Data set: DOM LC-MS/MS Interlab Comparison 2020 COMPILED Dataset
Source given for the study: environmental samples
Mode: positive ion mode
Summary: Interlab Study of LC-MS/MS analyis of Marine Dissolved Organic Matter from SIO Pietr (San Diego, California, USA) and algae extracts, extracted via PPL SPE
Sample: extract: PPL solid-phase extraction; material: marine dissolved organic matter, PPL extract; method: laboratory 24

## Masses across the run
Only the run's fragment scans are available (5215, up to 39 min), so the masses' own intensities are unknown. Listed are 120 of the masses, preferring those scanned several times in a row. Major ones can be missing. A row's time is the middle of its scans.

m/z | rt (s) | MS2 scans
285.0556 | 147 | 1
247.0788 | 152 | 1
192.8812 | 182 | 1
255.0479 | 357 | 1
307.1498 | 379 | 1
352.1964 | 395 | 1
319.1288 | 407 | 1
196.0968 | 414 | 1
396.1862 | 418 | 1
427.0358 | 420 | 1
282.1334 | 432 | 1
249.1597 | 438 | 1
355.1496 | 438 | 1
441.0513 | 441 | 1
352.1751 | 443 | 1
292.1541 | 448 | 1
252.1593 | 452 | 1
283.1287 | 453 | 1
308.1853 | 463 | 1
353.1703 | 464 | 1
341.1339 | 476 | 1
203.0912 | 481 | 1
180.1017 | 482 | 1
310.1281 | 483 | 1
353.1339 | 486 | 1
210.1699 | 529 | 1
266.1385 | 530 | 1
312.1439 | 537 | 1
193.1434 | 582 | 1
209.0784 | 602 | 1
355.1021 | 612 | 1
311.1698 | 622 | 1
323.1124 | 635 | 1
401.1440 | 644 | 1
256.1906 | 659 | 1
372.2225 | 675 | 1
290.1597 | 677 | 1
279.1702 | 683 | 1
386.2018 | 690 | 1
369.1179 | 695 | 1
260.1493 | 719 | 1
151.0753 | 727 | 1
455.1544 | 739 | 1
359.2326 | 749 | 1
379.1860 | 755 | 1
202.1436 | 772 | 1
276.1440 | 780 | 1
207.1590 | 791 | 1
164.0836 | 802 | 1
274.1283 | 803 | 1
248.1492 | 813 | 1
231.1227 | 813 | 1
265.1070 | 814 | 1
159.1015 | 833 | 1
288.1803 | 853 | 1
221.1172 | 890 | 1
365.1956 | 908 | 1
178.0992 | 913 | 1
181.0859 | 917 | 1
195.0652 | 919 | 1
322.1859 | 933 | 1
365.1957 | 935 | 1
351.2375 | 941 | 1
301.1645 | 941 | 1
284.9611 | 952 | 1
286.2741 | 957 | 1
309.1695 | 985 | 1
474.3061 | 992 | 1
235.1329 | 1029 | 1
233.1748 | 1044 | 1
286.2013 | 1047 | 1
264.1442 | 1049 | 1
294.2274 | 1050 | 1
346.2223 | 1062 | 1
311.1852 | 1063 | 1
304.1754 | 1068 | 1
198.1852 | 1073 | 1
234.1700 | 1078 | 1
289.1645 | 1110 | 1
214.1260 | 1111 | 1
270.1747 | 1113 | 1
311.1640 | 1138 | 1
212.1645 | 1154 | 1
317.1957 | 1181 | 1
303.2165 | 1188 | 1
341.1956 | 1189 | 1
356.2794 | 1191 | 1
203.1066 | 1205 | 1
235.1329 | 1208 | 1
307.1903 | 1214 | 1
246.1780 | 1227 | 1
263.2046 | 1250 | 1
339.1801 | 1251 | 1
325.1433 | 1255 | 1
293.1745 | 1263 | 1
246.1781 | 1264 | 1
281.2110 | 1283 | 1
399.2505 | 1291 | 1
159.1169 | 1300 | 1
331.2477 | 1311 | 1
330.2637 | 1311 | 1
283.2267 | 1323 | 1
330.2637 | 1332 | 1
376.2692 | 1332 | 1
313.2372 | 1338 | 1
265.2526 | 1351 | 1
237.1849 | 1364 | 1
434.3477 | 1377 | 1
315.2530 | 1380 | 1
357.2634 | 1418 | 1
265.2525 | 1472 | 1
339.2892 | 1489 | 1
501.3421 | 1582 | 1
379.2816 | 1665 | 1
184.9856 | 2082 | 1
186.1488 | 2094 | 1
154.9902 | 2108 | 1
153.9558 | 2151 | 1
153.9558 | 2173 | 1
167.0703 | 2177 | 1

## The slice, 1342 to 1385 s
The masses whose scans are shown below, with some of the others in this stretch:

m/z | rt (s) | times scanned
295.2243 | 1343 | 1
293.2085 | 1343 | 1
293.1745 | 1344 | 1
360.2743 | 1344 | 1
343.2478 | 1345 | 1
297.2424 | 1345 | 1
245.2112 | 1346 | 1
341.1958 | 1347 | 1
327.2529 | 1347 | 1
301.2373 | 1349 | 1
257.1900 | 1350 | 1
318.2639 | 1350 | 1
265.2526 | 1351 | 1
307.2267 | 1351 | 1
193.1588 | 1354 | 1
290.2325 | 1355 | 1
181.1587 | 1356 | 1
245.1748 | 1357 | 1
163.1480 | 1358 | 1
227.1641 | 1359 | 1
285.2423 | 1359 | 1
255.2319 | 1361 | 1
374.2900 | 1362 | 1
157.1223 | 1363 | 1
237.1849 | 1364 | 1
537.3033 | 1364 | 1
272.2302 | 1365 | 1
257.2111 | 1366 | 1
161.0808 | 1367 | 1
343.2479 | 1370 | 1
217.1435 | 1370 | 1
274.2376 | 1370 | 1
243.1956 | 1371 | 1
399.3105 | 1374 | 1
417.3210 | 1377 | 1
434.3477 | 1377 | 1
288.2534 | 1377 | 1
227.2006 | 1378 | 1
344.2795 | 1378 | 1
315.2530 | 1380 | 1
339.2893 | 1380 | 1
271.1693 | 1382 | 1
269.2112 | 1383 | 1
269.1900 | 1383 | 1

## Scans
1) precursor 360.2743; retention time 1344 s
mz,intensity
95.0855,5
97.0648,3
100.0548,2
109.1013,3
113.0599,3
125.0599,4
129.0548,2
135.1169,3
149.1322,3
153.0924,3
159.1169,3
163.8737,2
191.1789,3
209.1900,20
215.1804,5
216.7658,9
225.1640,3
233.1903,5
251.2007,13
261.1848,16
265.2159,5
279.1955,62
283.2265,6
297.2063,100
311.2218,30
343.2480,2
Ion formula C19H38NO5+; adduct and structure open.
Fragment ions:
  95.0855 C7H11+
  209.1900 C14H25O+
  215.1804 C16H23+
  233.1903 C16H25O+
  251.2007 C16H27O2+
  261.1848 C17H25O2+
  265.2159 C17H29O2+
  279.1955 C17H27O3+
  283.2265 C17H31O3+
  297.2063 C17H29O4+
  311.2218 C18H31O4+

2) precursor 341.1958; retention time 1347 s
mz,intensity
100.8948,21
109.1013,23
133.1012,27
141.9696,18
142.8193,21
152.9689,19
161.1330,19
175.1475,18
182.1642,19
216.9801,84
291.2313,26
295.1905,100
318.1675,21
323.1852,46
Ion formula probably C18H29O6+.
Possible structures for C18H28O6 [M+H]+ (probability):
  0.14 COC1COC(=O)CC=CC(C)C(OC)COC(=O)CC=CC1C
  0.86 something else
Fragment ions:
  109.1013 C8H13+
  133.1012 C10H13+
  161.1330 C12H17+
  175.1475 C13H19+
  295.1905 C17H27O4+
  323.1852 C18H27O5+

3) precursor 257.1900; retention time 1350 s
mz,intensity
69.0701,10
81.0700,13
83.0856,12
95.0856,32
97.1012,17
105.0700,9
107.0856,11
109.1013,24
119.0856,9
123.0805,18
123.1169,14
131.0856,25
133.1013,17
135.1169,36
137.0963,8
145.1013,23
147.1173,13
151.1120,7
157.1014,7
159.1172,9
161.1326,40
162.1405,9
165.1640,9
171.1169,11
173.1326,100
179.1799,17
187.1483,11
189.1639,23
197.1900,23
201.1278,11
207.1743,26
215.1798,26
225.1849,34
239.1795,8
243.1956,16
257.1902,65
Ion formula C18H25O+; adduct and structure open.
Fragment ions:
  69.0701 C5H9+
  81.0700 C6H9+
  83.0856 C6H11+
  95.0856 C7H11+
  97.1012 C7H13+
  105.0700 C8H9+
  107.0856 C8H11+
  109.1013 C8H13+
  119.0856 C9H11+
  123.0805 C8H11O+
  123.1169 C9H15+
  131.0856 C10H11+
  133.1013 C10H13+
  135.1169 C10H15+
  137.0963 C9H13O+
  145.1013 C11H13+
  147.1173 C11H15+
  151.1120 C10H15O+
  157.1014 C12H13+
  159.1172 C12H15+
  161.1326 C12H17+
  165.1640 C12H21+
  171.1169 C13H15+
  173.1326 C13H17+
  187.1483 C14H19+
  189.1639 C14H21+
  201.1278 C14H17O+
  207.1743 C14H23O+
  215.1798 C16H23+
  239.1795 C18H23+
  257.1902 precursor

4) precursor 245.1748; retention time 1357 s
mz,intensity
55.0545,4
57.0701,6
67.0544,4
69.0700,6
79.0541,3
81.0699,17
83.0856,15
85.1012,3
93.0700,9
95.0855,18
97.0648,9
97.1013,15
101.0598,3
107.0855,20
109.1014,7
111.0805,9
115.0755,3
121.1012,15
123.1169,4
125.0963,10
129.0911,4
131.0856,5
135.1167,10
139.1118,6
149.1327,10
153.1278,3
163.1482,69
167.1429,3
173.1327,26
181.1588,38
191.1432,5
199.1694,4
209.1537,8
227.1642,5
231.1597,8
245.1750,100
Neutral formula C13H24O4 ([M+H]+); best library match Brassylic acid, SMILES O=C(O)CCCCCCCCCCCC(=O)O. In shorthand, FA 13:1;O2. Branching and double-bond position are not determined by this spectrum. Belongs to Lipids and lipid-like molecules > Fatty Acyls.
Fragment ions:
  55.0545 C4H7+
  57.0701 C4H9+
  67.0544 C5H7+
  69.0700 C5H9+
  79.0541 C6H7+
  81.0699 C6H9+
  83.0856 C6H11+
  85.1012 C6H13+
  93.0700 C7H9+
  95.0855 C7H11+
  97.0648 C6H9O+
  97.1013 C7H13+
  101.0598 C5H9O2+
  107.0855 C8H11+
  109.1014 C8H13+
  111.0805 C7H11O+
  115.0755 C6H11O2+
  121.1012 C9H13+
  123.1169 C9H15+
  125.0963 C8H13O+
  129.0911 C7H13O2+
  131.0856 C10H11+
  135.1167 C10H15+
  139.1118 C9H15O+
  149.1327 C11H17+
  163.1482 C12H19+
  173.1327 C13H17+
  181.1588 C12H21O+
  191.1432 C13H19O+
  199.1694 C12H23O2+
  209.1537 C13H21O2+
  227.1642 C13H23O3+
  245.1750 precursor

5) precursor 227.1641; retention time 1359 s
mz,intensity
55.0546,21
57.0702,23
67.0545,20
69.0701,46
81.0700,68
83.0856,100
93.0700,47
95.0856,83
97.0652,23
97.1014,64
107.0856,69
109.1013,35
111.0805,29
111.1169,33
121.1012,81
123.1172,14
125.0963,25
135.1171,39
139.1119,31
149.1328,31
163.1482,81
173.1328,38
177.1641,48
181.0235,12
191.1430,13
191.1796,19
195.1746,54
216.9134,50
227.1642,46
Ion formula C13H23O3+; adduct and structure open.
Fragment ions:
  55.0546 C4H7+
  57.0702 C4H9+
  67.0545 C5H7+
  69.0701 C5H9+
  81.0700 C6H9+
  83.0856 C6H11+
  93.0700 C7H9+
  95.0856 C7H11+
  97.0652 C6H9O+
  97.1014 C7H13+
  107.0856 C8H11+
  109.1013 C8H13+
  111.0805 C7H11O+
  111.1169 C8H15+
  121.1012 C9H13+
  123.1172 C9H15+
  125.0963 C8H13O+
  135.1171 C10H15+
  139.1119 C9H15O+
  149.1328 C11H17+
  163.1482 C12H19+
  173.1328 C13H17+
  191.1430 C13H19O+
  227.1642 precursor

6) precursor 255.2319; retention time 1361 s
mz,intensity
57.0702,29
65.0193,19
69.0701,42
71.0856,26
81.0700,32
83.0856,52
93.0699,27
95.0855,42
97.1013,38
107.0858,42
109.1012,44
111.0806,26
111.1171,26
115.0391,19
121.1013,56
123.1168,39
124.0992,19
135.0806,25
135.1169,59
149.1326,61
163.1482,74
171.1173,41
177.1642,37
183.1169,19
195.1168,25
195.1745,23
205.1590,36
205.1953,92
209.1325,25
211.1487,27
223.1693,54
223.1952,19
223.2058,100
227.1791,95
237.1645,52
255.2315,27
Likely the lipid FA 15:1 methyl ester (C16H30O2, [M+H]+).
Fragment ions:
  57.0702 C4H9+
  69.0701 C5H9+
  71.0856 C5H11+
  81.0700 C6H9+
  83.0856 C6H11+
  93.0699 C7H9+
  95.0855 C7H11+
  97.1013 C7H13+
  107.0858 C8H11+
  109.1012 C8H13+
  111.0806 C7H11O+
  111.1171 C8H15+
  121.1013 C9H13+
  123.1168 C9H15+
  135.1169 C10H15+
  177.1642 C13H21+
  195.1745 C13H23O+
  205.1953 C15H25+
  223.2058 C15H27O+
  255.2315 precursor

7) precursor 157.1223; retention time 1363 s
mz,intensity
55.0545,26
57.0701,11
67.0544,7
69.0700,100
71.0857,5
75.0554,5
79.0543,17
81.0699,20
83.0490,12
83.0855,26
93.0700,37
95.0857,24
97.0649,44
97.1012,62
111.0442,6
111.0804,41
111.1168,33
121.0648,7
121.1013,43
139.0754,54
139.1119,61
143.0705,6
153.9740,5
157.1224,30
Ion C9H17O2+, likely [M+H]+ of C9H16O2; structure open. Likely class: Lactones.
Possible structures for C9H16O2 [M+H]+ (probability):
  0.04 Hept-trans-2-en-1-yl acetate, CCCCC=CCOC(C)=O
  0.04 hex-2-en-1-yl propanoate, CCCC=CCOC(=O)CC
  0.04 Delta-nonalactone, CCCCC1CCCC(=O)O1
  0.03 Allyl hexanoate, C=CCOC(=O)CCCCC
  0.85 something else
Fragment ions:
  55.0545 C4H7+
  57.0701 C4H9+
  67.0544 C5H7+
  69.0700 C5H9+
  71.0857 C5H11+
  79.0543 C6H7+
  81.0699 C6H9+
  83.0490 C5H7O+
  83.0855 C6H11+
  93.0700 C7H9+
  95.0857 C7H11+
  97.0649 C6H9O+
  97.1012 C7H13+
  111.0804 C7H11O+
  111.1168 C8H15+
  121.1013 C9H13+
  139.1119 C9H15O+
  157.1224 precursor

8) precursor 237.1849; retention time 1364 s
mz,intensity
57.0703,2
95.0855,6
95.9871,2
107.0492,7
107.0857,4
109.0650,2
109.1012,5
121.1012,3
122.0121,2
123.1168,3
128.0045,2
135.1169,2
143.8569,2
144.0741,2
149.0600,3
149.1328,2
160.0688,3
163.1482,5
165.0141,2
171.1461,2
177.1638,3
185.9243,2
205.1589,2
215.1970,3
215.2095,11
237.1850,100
Ion formula C15H25O2+; adduct and structure open.
Possible structures for C15H24O2 [M+H]+ (probability):
  0.09 COC(=O)C1(C)CCC2=CCCC(C)(C)C2C1
  0.08 COC(=O)C1(C)CC=C(CCC=C(C)C)CC1
  0.06 COC(=O)C1(C)CCC=C(CCC=C(C)C)C1
  0.77 something else
Fragment ions:
  57.0703 C4H9+
  95.0855 C7H11+
  107.0492 C7H7O+
  107.0857 C8H11+
  109.0650 C7H9O+
  109.1012 C8H13+
  121.1012 C9H13+
  123.1168 C9H15+
  135.1169 C10H15+
  149.1328 C11H17+
  163.1482 C12H19+
  177.1638 C13H21+
  205.1589 C14H21O+
  237.1850 precursor

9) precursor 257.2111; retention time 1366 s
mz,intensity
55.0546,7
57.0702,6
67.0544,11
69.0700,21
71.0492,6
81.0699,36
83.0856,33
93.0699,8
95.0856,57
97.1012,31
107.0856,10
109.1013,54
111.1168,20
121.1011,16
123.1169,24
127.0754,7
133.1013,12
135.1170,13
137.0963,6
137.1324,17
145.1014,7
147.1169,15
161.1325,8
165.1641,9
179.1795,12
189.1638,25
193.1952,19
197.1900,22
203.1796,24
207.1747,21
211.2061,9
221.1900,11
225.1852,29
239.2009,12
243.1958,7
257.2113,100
Ion C15H29O3+, likely [M+H]+ of C15H28O3; structure open.
Fragment ions:
  55.0546 C4H7+
  57.0702 C4H9+
  67.0544 C5H7+
  69.0700 C5H9+
  71.0492 C4H7O+
  81.0699 C6H9+
  83.0856 C6H11+
  93.0699 C7H9+
  95.0856 C7H11+
  97.1012 C7H13+
  107.0856 C8H11+
  109.1013 C8H13+
  111.1168 C8H15+
  121.1011 C9H13+
  123.1169 C9H15+
  127.0754 C7H11O2+
  133.1013 C10H13+
  135.1170 C10H15+
  137.0963 C9H13O+
  137.1324 C10H17+
  161.1325 C12H17+
  165.1641 C12H21+
  179.1795 C13H23+
  189.1638 C14H21+
  193.1952 C14H25+
  197.1900 C13H25O+
  203.1796 C15H23+
  207.1747 C14H23O+
  211.2061 C14H27O+
  221.1900 C15H25O+
  225.1852 C14H25O2+
  239.2009 C15H27O2+
  243.1958 C14H27O3+
  257.2113 precursor

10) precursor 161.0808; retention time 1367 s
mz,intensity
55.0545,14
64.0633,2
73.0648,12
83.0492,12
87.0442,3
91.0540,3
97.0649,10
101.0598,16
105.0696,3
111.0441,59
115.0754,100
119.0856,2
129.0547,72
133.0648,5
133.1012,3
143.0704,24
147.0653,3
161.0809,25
Ion formula C7H13O4+; adduct and structure open.
Fragment ions:
  55.0545 C4H7+
  73.0648 C4H9O+
  83.0492 C5H7O+
  97.0649 C6H9O+
  101.0598 C5H9O2+
  111.0441 C6H7O2+
  115.0754 C6H11O2+
  129.0547 C6H9O3+
  143.0704 C7H11O3+
  161.0809 precursor

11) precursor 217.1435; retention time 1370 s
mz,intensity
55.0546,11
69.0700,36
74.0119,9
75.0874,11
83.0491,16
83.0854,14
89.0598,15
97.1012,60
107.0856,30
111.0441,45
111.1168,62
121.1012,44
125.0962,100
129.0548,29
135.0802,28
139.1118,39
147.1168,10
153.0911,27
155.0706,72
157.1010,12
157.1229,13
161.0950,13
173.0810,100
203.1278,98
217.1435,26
Ion C11H21O4+, likely [M+H]+ of C11H20O4; structure open.
Fragment ions:
  55.0546 C4H7+
  69.0700 C5H9+
  83.0491 C5H7O+
  83.0854 C6H11+
  89.0598 C4H9O2+
  97.1012 C7H13+
  107.0856 C8H11+
  111.0441 C6H7O2+
  111.1168 C8H15+
  121.1012 C9H13+
  125.0962 C8H13O+
  129.0548 C6H9O3+
  135.0802 C9H11O+
  139.1118 C9H15O+
  153.0911 C9H13O2+
  155.0706 C8H11O3+
  157.1229 C9H17O2+
  173.0810 C8H13O4+
  203.1278 C10H19O4+
  217.1435 precursor

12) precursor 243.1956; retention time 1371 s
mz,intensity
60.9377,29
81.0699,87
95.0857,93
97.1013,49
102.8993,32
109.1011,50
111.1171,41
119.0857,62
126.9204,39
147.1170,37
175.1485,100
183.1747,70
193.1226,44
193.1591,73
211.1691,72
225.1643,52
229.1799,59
Ion C14H27O3+, likely [M+H]+ of C14H26O3; structure open.
Fragment ions:
  81.0699 C6H9+
  95.0857 C7H11+
  97.1013 C7H13+
  109.1011 C8H13+
  111.1171 C8H15+
  119.0857 C9H11+
  147.1170 C11H15+
  175.1485 C13H19+
  183.1747 C12H23O+
  193.1591 C13H21O+
  211.1691 C13H23O2+
  229.1799 C13H25O3+

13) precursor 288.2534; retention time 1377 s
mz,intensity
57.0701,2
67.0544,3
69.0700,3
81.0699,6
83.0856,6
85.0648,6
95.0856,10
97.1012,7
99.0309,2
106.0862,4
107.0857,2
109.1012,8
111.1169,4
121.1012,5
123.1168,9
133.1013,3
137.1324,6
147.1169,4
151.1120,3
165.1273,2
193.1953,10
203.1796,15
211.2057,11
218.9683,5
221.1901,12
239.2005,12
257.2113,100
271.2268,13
Ion formula C16H34NO3+; adduct and structure open. Likely class: Fatty Acyls.
Fragment ions:
  81.0699 C6H9+
  83.0856 C6H11+
  85.0648 C5H9O+
  95.0856 C7H11+
  97.1012 C7H13+
  109.1012 C8H13+
  111.1169 C8H15+
  121.1012 C9H13+
  123.1168 C9H15+
  137.1324 C10H17+
  147.1169 C11H15+
  193.1953 C14H25+
  203.1796 C15H23+
  211.2057 C14H27O+
  221.1901 C15H25O+
  239.2005 C15H27O2+
  257.2113 C15H29O3+
  271.2268 C16H31O3+

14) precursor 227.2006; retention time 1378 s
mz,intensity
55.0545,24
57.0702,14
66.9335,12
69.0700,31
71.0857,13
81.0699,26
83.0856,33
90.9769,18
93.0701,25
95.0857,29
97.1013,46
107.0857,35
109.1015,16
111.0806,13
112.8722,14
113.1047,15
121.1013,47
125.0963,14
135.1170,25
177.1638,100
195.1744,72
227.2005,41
Ion formula C14H27O2+; adduct and structure open. Likely class: Fatty Acyls.
Fragment ions:
  55.0545 C4H7+
  57.0702 C4H9+
  69.0700 C5H9+
  71.0857 C5H11+
  81.0699 C6H9+
  83.0856 C6H11+
  93.0701 C7H9+
  95.0857 C7H11+
  97.1013 C7H13+
  107.0857 C8H11+
  109.1015 C8H13+
  111.0806 C7H11O+
  121.1013 C9H13+
  125.0963 C8H13O+
  177.1638 C13H21+
  195.1744 C13H23O+
  227.2005 precursor

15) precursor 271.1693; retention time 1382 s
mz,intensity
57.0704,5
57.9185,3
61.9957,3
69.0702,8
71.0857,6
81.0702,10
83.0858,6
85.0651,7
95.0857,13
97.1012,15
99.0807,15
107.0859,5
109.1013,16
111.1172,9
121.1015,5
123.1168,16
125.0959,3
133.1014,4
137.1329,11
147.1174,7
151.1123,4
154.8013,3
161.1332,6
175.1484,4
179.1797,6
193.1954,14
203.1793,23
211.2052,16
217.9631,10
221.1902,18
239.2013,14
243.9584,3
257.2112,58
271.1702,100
Ion formula probably C18H23O2+.
Fragment ions:
  57.0704 C4H9+
  69.0702 C5H9+
  71.0857 C5H11+
  81.0702 C6H9+
  83.0858 C6H11+
  85.0651 C5H9O+
  95.0857 C7H11+
  97.1012 C7H13+
  99.0807 C6H11O+
  107.0859 C8H11+
  109.1013 C8H13+
  111.1172 C8H15+
  121.1015 C9H13+
  123.1168 C9H15+
  125.0959 C8H13O+
  133.1014 C10H13+
  137.1329 C10H17+
  147.1174 C11H15+
  151.1123 C10H15O+
  161.1332 C12H17+
  175.1484 C13H19+
  271.1702 precursor

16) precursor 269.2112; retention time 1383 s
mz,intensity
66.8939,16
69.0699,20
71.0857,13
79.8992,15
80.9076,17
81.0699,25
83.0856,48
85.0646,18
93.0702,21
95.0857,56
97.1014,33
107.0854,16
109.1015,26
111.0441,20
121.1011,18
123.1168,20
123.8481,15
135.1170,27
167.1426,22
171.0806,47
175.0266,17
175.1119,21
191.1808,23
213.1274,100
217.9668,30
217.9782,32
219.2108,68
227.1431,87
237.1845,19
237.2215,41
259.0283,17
Ion formula probably C16H29O3+.

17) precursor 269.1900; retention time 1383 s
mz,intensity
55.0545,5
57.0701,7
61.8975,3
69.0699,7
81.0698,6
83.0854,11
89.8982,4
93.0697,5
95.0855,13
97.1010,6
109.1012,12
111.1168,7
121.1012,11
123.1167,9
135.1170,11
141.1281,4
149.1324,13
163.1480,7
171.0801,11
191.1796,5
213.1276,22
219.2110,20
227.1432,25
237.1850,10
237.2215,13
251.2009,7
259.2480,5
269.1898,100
Ion formula C19H25O+; adduct and structure open. A better scan would help confirm this.
Fragment ions:
  55.0545 C4H7+
  57.0701 C4H9+
  69.0699 C5H9+
  81.0698 C6H9+
  83.0854 C6H11+
  93.0697 C7H9+
  95.0855 C7H11+
  97.1010 C7H13+
  109.1012 C8H13+
  111.1168 C8H15+
  121.1012 C9H13+
  123.1167 C9H15+
  135.1170 C10H15+
  141.1281 C9H17O+
  149.1324 C11H17+
  163.1480 C12H19+
  171.0801 C12H11O+
  213.1276 C15H17O+
  227.1432 C16H19O+
  269.1898 precursor

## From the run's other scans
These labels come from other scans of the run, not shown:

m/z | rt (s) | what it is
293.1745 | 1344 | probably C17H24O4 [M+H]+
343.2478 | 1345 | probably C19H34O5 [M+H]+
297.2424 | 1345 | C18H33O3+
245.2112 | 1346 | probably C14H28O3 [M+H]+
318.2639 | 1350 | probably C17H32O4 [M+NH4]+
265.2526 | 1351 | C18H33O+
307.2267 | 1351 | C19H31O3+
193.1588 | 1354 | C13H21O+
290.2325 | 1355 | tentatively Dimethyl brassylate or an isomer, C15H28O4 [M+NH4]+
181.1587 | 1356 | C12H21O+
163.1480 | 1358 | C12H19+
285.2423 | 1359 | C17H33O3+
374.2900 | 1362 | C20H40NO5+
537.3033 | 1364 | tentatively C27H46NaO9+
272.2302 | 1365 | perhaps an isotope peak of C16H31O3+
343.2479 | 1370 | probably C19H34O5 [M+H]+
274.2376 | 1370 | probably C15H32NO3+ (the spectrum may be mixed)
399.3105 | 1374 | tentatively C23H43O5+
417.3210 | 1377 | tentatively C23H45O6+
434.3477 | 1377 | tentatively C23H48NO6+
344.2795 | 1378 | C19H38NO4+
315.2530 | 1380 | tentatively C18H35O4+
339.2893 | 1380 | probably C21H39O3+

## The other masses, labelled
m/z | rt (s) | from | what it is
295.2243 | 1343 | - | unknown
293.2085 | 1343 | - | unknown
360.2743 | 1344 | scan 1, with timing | probably [M+NH4]+ of the molecule that gives 343.2478 (C19H34O5)
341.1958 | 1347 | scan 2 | tentatively C18H29O6+
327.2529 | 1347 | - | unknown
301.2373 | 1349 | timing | probably [M+H]+ of the molecule that gives 318.2639 (C17H32O4)
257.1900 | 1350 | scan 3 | C18H25O+
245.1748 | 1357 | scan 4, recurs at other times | putatively Brassylic acid or an isomer, C13H24O4 [M+H]+, usually a lab contaminant (perhaps background, or a peak's tail)
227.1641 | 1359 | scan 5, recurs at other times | C13H23O3+ (perhaps background, or a peak's tail)
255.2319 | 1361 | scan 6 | likely FA 15:1 methyl ester, C16H30O2 [M+H]+
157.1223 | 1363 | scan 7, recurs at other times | probably C9H16O2 [M+H]+ (perhaps background, or a peak's tail)
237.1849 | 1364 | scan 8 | C15H25O2+
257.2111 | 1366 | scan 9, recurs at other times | probably C15H28O3 [M+H]+ (perhaps background, or a peak's tail)
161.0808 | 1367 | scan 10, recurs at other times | C7H13O4+ (perhaps background, or a peak's tail)
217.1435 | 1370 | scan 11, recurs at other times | probably C11H20O4 [M+H]+ (perhaps background, or a peak's tail)
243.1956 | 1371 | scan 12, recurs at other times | probably C14H26O3 [M+H]+ (perhaps background, or a peak's tail)
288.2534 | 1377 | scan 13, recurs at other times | C16H34NO3+ (perhaps background, or a peak's tail)
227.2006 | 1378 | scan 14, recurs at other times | C14H27O2+ (perhaps background, or a peak's tail)
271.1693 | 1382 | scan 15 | tentatively C18H23O2+
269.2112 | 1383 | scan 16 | tentatively C16H29O3+
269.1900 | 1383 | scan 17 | probably C19H25O+

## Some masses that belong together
- At 1345 s, 2 masses probably come from one molecule, C19H34O5: 343.2478 [M+H]+ and 360.2743 [M+NH4]+.
- At 1350 s, 2 masses probably come from one molecule, C17H32O4: 318.2639 [M+NH4]+ and 301.2373 [M+H]+.